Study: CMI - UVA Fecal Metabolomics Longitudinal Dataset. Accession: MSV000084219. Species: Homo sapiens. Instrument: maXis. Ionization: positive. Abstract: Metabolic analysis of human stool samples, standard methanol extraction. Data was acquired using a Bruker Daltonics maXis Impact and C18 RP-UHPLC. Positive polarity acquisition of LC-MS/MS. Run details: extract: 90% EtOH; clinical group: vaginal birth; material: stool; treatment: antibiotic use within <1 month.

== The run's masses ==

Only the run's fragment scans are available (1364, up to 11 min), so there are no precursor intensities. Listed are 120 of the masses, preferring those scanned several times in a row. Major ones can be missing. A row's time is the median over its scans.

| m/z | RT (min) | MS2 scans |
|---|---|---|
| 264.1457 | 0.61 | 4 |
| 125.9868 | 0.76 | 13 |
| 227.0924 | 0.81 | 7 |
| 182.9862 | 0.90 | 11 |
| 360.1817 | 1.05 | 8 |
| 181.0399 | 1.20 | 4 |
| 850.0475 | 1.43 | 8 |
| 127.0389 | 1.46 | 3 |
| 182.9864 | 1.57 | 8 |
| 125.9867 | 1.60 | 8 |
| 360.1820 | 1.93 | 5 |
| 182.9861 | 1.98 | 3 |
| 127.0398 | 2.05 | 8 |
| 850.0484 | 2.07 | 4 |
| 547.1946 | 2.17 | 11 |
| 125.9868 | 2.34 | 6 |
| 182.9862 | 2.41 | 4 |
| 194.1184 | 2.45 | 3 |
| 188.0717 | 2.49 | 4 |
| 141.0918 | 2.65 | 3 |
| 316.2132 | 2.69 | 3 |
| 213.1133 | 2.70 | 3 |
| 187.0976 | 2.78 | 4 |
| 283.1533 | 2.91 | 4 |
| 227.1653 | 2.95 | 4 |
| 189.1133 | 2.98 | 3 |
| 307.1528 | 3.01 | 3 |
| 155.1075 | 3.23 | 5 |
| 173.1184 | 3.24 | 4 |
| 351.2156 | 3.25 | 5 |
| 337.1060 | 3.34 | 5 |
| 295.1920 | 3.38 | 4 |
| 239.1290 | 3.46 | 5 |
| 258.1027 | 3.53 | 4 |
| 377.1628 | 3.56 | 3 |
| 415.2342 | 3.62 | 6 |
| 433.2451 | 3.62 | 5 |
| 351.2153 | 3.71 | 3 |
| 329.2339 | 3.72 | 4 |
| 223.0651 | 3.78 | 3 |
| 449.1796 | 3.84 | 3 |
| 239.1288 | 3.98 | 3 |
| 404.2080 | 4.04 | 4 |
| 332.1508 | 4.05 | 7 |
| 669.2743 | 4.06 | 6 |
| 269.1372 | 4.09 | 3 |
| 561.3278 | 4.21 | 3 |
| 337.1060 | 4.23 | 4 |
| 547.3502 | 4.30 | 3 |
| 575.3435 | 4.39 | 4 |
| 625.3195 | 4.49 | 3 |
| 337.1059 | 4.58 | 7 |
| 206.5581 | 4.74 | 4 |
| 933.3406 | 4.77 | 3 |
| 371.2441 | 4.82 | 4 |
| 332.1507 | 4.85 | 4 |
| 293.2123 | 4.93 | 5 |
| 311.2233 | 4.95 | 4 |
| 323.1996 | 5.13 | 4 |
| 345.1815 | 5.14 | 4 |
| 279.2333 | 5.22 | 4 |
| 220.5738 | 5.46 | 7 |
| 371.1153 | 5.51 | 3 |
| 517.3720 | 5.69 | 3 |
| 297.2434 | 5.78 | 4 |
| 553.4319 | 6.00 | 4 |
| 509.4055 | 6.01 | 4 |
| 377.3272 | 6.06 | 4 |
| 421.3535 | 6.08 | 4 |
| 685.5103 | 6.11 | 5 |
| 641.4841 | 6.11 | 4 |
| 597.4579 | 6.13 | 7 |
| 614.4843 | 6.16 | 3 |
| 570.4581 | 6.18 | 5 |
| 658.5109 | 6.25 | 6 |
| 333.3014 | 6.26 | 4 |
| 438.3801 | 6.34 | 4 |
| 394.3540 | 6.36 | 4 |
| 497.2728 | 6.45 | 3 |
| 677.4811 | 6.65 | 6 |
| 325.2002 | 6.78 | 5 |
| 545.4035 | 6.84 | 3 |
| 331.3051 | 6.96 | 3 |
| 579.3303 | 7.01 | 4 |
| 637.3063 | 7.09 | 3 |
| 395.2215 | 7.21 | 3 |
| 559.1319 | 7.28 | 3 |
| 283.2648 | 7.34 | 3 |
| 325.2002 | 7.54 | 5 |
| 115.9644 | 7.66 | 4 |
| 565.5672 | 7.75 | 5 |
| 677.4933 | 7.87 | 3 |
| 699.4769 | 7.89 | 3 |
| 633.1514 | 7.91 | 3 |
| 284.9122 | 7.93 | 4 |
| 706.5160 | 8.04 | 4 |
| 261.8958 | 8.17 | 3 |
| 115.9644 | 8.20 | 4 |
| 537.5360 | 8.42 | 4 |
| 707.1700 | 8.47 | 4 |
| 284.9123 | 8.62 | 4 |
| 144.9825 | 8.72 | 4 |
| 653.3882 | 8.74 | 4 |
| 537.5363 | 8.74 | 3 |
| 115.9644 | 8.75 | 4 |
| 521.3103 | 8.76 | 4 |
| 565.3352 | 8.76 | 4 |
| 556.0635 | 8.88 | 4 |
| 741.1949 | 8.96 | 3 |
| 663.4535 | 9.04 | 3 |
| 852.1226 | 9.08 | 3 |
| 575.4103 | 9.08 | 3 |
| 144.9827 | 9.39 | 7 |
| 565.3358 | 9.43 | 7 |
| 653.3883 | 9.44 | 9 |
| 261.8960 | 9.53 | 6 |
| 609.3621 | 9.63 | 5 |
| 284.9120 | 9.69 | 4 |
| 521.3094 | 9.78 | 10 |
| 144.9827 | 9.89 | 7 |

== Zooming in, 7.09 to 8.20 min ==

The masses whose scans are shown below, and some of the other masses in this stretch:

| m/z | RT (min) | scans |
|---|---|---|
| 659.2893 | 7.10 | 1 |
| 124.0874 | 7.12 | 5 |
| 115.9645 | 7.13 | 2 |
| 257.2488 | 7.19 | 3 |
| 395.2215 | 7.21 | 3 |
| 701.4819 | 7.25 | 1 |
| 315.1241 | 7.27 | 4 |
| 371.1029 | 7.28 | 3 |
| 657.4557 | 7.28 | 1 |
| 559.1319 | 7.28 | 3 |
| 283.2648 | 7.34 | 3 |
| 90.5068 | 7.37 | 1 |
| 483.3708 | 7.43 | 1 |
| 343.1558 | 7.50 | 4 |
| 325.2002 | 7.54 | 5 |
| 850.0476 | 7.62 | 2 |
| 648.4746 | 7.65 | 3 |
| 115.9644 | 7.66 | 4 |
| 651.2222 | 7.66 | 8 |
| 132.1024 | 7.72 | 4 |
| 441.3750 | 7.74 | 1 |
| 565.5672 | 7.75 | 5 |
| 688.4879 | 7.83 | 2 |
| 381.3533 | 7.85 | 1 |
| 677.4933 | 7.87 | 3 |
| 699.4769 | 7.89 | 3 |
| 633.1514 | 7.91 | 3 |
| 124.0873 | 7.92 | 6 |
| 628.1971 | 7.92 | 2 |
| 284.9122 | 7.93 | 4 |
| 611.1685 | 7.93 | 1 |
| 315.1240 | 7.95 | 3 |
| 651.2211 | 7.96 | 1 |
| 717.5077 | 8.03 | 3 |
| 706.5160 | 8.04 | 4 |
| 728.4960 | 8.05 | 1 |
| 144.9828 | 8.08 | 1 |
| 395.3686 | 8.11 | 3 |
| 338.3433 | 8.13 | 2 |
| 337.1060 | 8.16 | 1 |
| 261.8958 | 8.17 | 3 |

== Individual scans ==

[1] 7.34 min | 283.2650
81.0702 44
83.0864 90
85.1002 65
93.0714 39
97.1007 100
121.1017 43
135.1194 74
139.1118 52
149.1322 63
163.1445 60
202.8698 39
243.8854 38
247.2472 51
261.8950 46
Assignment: Ion formula probably C18H35O2+. Some main peaks are unassigned, so the spectrum may be mixed.

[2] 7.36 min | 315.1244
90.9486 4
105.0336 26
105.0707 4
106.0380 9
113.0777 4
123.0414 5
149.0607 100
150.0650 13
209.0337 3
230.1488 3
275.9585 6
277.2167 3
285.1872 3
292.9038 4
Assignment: Tentatively Diethylene glycol dibenzoate, O=C(OCCOCCOC(=O)c1ccccc1)c1ccccc1 (C18H18O5, [M+H]+). This scan alone may not settle the call. Confidence 0.67.
Peak formulas, by exact mass:
105.0336 C7H5O+
149.0607 C9H9O2+
Possible structures for C18H18O5 [M+H]+ (probability):
Diethylene glycol dibenzoate, O=C(OCCOCCOC(=O)c1ccccc1)c1ccccc1 67%
other 33%

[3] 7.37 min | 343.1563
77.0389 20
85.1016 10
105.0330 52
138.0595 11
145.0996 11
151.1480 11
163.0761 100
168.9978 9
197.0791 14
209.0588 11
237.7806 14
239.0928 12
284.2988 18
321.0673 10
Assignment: [M+H]+ of C20H22O5; probably Di(propylene glycol) dibenzoate, CC(COCC(C)OC(=O)c1ccccc1)OC(=O)c1ccccc1 or a near isomer. Confidence 0.75.
Peak formulas, by exact mass:
77.0389 C6H5+
85.1016 C6H13+
105.0330 C7H5O+
163.0761 C10H11O2+
239.0928 C12H15O5+
Possible structures for C20H22O5 [M+H]+ (probability):
Di(propylene glycol) dibenzoate, CC(COCC(C)OC(=O)c1ccccc1)OC(=O)c1ccccc1 43%
3-(2-benzoyloxypropoxy)propyl benzoate, CC(COCCCOC(=O)c1ccccc1)OC(=O)c1ccccc1 7%
2-(2-benzoyloxypropoxy)propyl benzoate, CC(COC(=O)c1ccccc1)OCC(C)OC(=O)c1ccccc1 6%
other 44%

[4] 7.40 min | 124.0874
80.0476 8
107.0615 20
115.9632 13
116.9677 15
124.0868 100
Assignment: C6H10N3+; most likely C6H9N3 as [M+H]+. No structure assigned.

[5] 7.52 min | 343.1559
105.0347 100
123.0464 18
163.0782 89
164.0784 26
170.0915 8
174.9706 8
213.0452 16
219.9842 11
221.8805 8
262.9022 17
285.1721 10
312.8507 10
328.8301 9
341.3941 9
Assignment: Tentatively Di(propylene glycol) dibenzoate, CC(COCC(C)OC(=O)c1ccccc1)OC(=O)c1ccccc1 (C20H22O5, [M+H]+). Some main peaks are unassigned, so the spectrum may be mixed.

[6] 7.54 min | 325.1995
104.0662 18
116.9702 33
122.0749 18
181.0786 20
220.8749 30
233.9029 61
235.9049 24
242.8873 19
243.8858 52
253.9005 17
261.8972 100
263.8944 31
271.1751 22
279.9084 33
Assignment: No confident match or formula.

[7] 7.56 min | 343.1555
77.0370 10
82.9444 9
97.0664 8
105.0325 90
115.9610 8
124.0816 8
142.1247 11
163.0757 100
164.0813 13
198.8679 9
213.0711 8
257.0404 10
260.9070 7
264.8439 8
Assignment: Composition C20H23O5+; not identified further. This scan alone may not settle the call.

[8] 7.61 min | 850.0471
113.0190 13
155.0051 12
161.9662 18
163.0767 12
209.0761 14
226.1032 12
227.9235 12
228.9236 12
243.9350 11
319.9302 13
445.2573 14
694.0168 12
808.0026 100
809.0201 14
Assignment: Losses from the precursor: C3H6 to 808.0026.

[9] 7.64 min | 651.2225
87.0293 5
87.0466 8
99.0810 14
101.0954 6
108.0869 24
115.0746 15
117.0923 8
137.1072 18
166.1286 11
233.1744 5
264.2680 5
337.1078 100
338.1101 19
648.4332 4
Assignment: Ion formula probably C36H36NaO10+. This scan alone may not settle the call. Confidence 0.80.
Peak formulas, by exact mass:
99.0810 C6H11O+
101.0954 C6H13O+
117.0923 C6H13O2+
233.1744 C12H25O4+

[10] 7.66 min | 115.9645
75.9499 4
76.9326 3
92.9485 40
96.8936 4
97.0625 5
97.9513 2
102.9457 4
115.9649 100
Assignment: Reads as inorganic or metal-containing ion. Confidence 0.80.

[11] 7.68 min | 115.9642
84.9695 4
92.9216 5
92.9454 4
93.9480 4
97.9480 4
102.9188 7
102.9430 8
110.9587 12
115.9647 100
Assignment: Reads as inorganic or metal-containing ion. This scan alone may not settle the call. Confidence 0.77.

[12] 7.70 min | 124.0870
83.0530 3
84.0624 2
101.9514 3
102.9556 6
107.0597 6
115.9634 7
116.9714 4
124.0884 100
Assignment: Composition C6H10N3+; not identified further. This scan alone may not settle the call.

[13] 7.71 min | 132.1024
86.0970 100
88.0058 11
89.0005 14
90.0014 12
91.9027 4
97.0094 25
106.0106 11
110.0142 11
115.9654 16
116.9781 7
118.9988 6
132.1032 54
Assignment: C6H14NO2+; most likely C6H13NO2 as [M+H]+. No structure assigned.

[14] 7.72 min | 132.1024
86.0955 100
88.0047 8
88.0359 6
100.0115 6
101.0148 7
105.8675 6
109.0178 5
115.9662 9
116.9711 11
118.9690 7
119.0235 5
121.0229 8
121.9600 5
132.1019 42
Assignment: Composition C6H14NO2+; not identified further. This scan alone may not settle the call.

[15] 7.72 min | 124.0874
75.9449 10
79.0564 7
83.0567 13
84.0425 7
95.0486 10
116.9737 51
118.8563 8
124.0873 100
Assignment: Ion formula probably C6H10N3+. This scan alone may not settle the call.

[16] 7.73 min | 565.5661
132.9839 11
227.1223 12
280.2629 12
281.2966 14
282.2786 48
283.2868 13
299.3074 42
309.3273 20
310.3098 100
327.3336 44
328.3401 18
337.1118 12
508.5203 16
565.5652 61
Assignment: Ion formula probably C36H73N2O2+. Confidence 0.62.
Peak formulas, by exact mass:
280.2629 C18H34NO+
281.2966 C18H37N2+
282.2786 C18H36NO+
299.3074 C18H39N2O+
309.3273 C20H41N2+
310.3098 C20H40NO+
565.5652 precursor
Possible structures for C36H72N2O2 [M+H]+ (probability):
N-[2-(hexadecanoylamino)ethyl]octadecanamide, CCCCCCCCCCCCCCCCCC(=O)NCCNC(=O)CCCCCCCCCCCCCCC 33%
N-[4-(hexadecanoylamino)butyl]hexadecanamide, CCCCCCCCCCCCCCCC(=O)NCCCCNC(=O)CCCCCCCCCCCCCCC 16%
other 51%

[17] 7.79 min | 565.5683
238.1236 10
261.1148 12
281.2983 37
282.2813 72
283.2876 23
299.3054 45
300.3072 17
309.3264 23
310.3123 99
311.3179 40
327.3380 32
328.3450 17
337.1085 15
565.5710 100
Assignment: Ion formula probably C36H73N2O2+. Confidence 0.58.
Peak formulas, by exact mass:
282.2813 C18H36NO+
299.3054 C18H39N2O+
309.3264 C20H41N2+
310.3123 C20H40NO+
327.3380 C20H43N2O+
565.5710 precursor
Possible structures for C36H72N2O2 [M+H]+ (probability):
N-[2-(hexadecanoylamino)ethyl]octadecanamide, CCCCCCCCCCCCCCCCCC(=O)NCCNC(=O)CCCCCCCCCCCCCCC 31%
N-[4-(hexadecanoylamino)butyl]hexadecanamide, CCCCCCCCCCCCCCCC(=O)NCCCCNC(=O)CCCCCCCCCCCCCCC 11%
other 58%

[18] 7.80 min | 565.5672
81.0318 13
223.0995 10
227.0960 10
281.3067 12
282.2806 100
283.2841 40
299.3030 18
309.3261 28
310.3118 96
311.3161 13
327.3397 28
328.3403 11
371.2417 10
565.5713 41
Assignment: Ion formula probably C36H73N2O2+. Confidence 0.79.
Peak formulas, by exact mass:
282.2806 C18H36NO+
309.3261 C20H41N2+
310.3118 C20H40NO+
327.3397 C20H43N2O+
565.5713 precursor
Possible structures for C36H72N2O2 [M+H]+ (probability):
N-[2-(hexadecanoylamino)ethyl]octadecanamide, CCCCCCCCCCCCCCCCCC(=O)NCCNC(=O)CCCCCCCCCCCCCCC 21%
N-[4-(hexadecanoylamino)butyl]hexadecanamide, CCCCCCCCCCCCCCCC(=O)NCCCCNC(=O)CCCCCCCCCCCCCCC 17%
other 62%

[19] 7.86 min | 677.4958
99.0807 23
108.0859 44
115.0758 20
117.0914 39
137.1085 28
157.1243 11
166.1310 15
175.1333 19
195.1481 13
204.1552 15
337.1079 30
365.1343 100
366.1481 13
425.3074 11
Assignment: By mass alone: 137.1085 C8H13N2+.

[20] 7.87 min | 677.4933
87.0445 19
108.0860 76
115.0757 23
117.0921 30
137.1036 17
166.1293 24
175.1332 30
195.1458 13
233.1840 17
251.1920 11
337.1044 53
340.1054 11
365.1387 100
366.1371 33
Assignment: By mass alone: 117.0921 C6H13O2+, 87.0445 C4H7O2+.

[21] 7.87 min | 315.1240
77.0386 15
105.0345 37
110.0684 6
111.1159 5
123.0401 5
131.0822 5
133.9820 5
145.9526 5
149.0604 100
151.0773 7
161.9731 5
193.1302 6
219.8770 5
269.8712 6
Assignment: [M+H]+ of C18H18O5; a weak lead is Diethylene glycol dibenzoate, O=C(OCCOCCOC(=O)c1ccccc1)c1ccccc1 or something close to it. This scan alone may not settle the call. Confidence 0.70.
Peak formulas, by exact mass:
77.0386 C6H5+
105.0345 C7H5O+
149.0604 C9H9O2+
Possible structures for C18H18O5 [M+H]+ (probability):
Diethylene glycol dibenzoate, O=C(OCCOCCOC(=O)c1ccccc1)c1ccccc1 42%
other 58%

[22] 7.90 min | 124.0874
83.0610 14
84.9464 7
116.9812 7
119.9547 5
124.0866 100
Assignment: Ion formula probably C6H10N3+.

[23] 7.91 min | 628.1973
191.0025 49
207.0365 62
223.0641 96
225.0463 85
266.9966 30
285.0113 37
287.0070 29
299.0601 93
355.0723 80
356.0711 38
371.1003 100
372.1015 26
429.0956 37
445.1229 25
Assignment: Reads as siloxane background ion. This scan alone may not settle the call. Confidence 0.93.

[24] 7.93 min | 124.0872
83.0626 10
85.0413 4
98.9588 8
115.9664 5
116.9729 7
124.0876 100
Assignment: Ion formula probably C6H10N3+.

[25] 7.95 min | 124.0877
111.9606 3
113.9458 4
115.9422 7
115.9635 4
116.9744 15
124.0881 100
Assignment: Ion formula probably C6H10N3+. This scan alone may not settle the call.

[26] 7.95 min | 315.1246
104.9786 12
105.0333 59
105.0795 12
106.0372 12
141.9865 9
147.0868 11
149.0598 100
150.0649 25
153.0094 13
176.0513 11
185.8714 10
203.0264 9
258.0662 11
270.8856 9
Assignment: Tentatively Diethylene glycol dibenzoate, O=C(OCCOCCOC(=O)c1ccccc1)c1ccccc1 (C18H18O5, [M+H]+). Confidence 0.68.
Peak formulas, by exact mass:
105.0333 C7H5O+
149.0598 C9H9O2+
Possible structures for C18H18O5 [M+H]+ (probability):
Diethylene glycol dibenzoate, O=C(OCCOCCOC(=O)c1ccccc1)c1ccccc1 68%
other 32%

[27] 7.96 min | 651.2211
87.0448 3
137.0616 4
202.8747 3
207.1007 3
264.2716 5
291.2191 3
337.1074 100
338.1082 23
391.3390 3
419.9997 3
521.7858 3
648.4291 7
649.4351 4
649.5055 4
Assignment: Ion formula probably C36H36NaO10+. This scan alone may not settle the call. Confidence 0.75.

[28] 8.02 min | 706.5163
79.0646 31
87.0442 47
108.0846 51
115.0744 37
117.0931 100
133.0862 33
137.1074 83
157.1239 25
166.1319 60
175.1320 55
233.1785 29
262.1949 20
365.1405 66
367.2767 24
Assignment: By mass alone: 137.1074 C8H13N2+, 87.0442 C4H7O2+.

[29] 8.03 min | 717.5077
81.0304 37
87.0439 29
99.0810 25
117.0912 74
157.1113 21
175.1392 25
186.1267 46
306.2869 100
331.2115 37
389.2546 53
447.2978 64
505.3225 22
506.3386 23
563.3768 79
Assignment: By mass alone: 87.0439 C4H7O2+.

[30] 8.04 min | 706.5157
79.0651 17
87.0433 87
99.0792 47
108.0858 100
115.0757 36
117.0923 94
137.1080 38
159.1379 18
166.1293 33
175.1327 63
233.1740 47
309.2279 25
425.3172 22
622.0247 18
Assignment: By mass alone: 137.1080 C8H13N2+, 117.0923 C6H13O2+, 87.0433 C4H7O2+.

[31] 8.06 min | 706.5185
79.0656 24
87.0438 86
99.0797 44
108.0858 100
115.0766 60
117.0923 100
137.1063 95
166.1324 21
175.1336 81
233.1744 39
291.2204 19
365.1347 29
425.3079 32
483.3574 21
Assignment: By mass alone: 117.0923 C6H13O2+, 115.0766 C6H11O2+, 87.0438 C4H7O2+.

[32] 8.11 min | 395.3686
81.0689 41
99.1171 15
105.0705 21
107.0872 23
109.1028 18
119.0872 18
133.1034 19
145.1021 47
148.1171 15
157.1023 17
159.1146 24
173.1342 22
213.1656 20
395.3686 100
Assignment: Composition C29H47+; not identified further. This scan alone may not settle the call.

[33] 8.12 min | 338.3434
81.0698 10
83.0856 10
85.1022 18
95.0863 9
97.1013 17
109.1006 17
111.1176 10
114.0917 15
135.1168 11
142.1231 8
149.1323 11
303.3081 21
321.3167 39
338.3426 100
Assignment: Tentatively the lipid FA 22:1 amide (C22H43NO, [M+H]+). Confidence 0.59.
Peak formulas, by exact mass:
81.0698 C6H9+
83.0856 C6H11+
85.1022 C6H13+
95.0863 C7H11+
97.1013 C7H13+
109.1006 C8H13+
111.1176 C8H15+
114.0917 C6H12NO+
135.1168 C10H15+
142.1231 C8H16NO+
149.1323 C11H17+
321.3167 C22H41O+ (NH3 lost)
338.3426 precursor

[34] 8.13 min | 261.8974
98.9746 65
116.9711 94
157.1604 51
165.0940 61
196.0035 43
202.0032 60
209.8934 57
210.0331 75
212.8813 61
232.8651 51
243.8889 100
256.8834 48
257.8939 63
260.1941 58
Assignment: Ion formula probably C4H2BrNNaO6+. This scan alone may not settle the call.

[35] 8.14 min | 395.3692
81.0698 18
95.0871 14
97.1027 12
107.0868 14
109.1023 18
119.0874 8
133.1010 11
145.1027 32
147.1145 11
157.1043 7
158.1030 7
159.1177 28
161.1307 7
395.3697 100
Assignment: Ion formula probably C29H47+. This scan alone may not settle the call.

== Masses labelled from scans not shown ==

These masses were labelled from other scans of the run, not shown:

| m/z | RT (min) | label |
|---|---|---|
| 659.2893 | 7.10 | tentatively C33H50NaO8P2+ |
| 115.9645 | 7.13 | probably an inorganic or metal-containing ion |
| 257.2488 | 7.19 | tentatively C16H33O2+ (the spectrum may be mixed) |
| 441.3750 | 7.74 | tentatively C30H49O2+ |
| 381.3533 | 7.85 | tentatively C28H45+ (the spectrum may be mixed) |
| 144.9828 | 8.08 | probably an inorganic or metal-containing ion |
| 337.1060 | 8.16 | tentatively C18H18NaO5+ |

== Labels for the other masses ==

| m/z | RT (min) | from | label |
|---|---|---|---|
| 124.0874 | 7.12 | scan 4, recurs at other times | probably C6H9N3 [M+H]+ (perhaps background, or a peak's tail) |
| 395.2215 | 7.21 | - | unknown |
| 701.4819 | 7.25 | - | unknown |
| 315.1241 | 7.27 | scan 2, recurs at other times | tentatively Diethylene glycol dibenzoate, C18H18O5 [M+H]+, usually a lab contaminant (perhaps background, or a peak's tail) |
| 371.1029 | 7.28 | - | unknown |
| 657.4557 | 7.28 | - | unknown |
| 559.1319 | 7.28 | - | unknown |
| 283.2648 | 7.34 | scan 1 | tentatively C18H35O2+ (the spectrum may be mixed) |
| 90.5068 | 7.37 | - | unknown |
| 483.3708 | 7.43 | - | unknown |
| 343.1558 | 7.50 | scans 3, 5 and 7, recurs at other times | likely Di(propylene glycol) dibenzoate or an isomer, C20H22O5 [M+H]+, usually a lab contaminant (perhaps background, or a peak's tail) |
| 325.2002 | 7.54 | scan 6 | unknown |
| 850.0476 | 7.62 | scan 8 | unknown |
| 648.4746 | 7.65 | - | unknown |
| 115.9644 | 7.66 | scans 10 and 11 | probably an inorganic or metal-containing ion |
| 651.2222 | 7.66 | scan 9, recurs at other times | tentatively C36H36NaO10+ (perhaps background, or a peak's tail) |
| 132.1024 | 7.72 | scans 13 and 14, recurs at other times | probably C6H13NO2 [M+H]+ (perhaps background, or a peak's tail) |
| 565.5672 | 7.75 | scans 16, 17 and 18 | tentatively C36H73N2O2+ |
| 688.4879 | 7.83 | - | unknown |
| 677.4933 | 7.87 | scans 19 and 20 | unknown |
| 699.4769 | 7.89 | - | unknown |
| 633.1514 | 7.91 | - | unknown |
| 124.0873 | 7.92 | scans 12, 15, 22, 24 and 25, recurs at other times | probably C6H10N3+ (perhaps background, or a peak's tail) |
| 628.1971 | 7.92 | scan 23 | probably a siloxane background ion |
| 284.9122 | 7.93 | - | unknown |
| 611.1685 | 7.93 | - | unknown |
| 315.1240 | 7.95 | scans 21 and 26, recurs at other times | tentatively Diethylene glycol dibenzoate or an isomer, C18H18O5 [M+H]+, usually a lab contaminant (perhaps background, or a peak's tail) |
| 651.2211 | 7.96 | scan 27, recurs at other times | tentatively C36H36NaO10+ (perhaps background, or a peak's tail) |
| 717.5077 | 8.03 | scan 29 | unknown |
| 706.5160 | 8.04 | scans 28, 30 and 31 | unknown |
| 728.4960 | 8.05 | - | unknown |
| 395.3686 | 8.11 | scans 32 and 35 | probably C29H47+ |
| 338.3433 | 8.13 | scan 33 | tentatively FA 22:1 amide, C22H43NO [M+H]+, usually a lab contaminant |
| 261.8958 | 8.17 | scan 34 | tentatively C4H2BrNNaO6+ |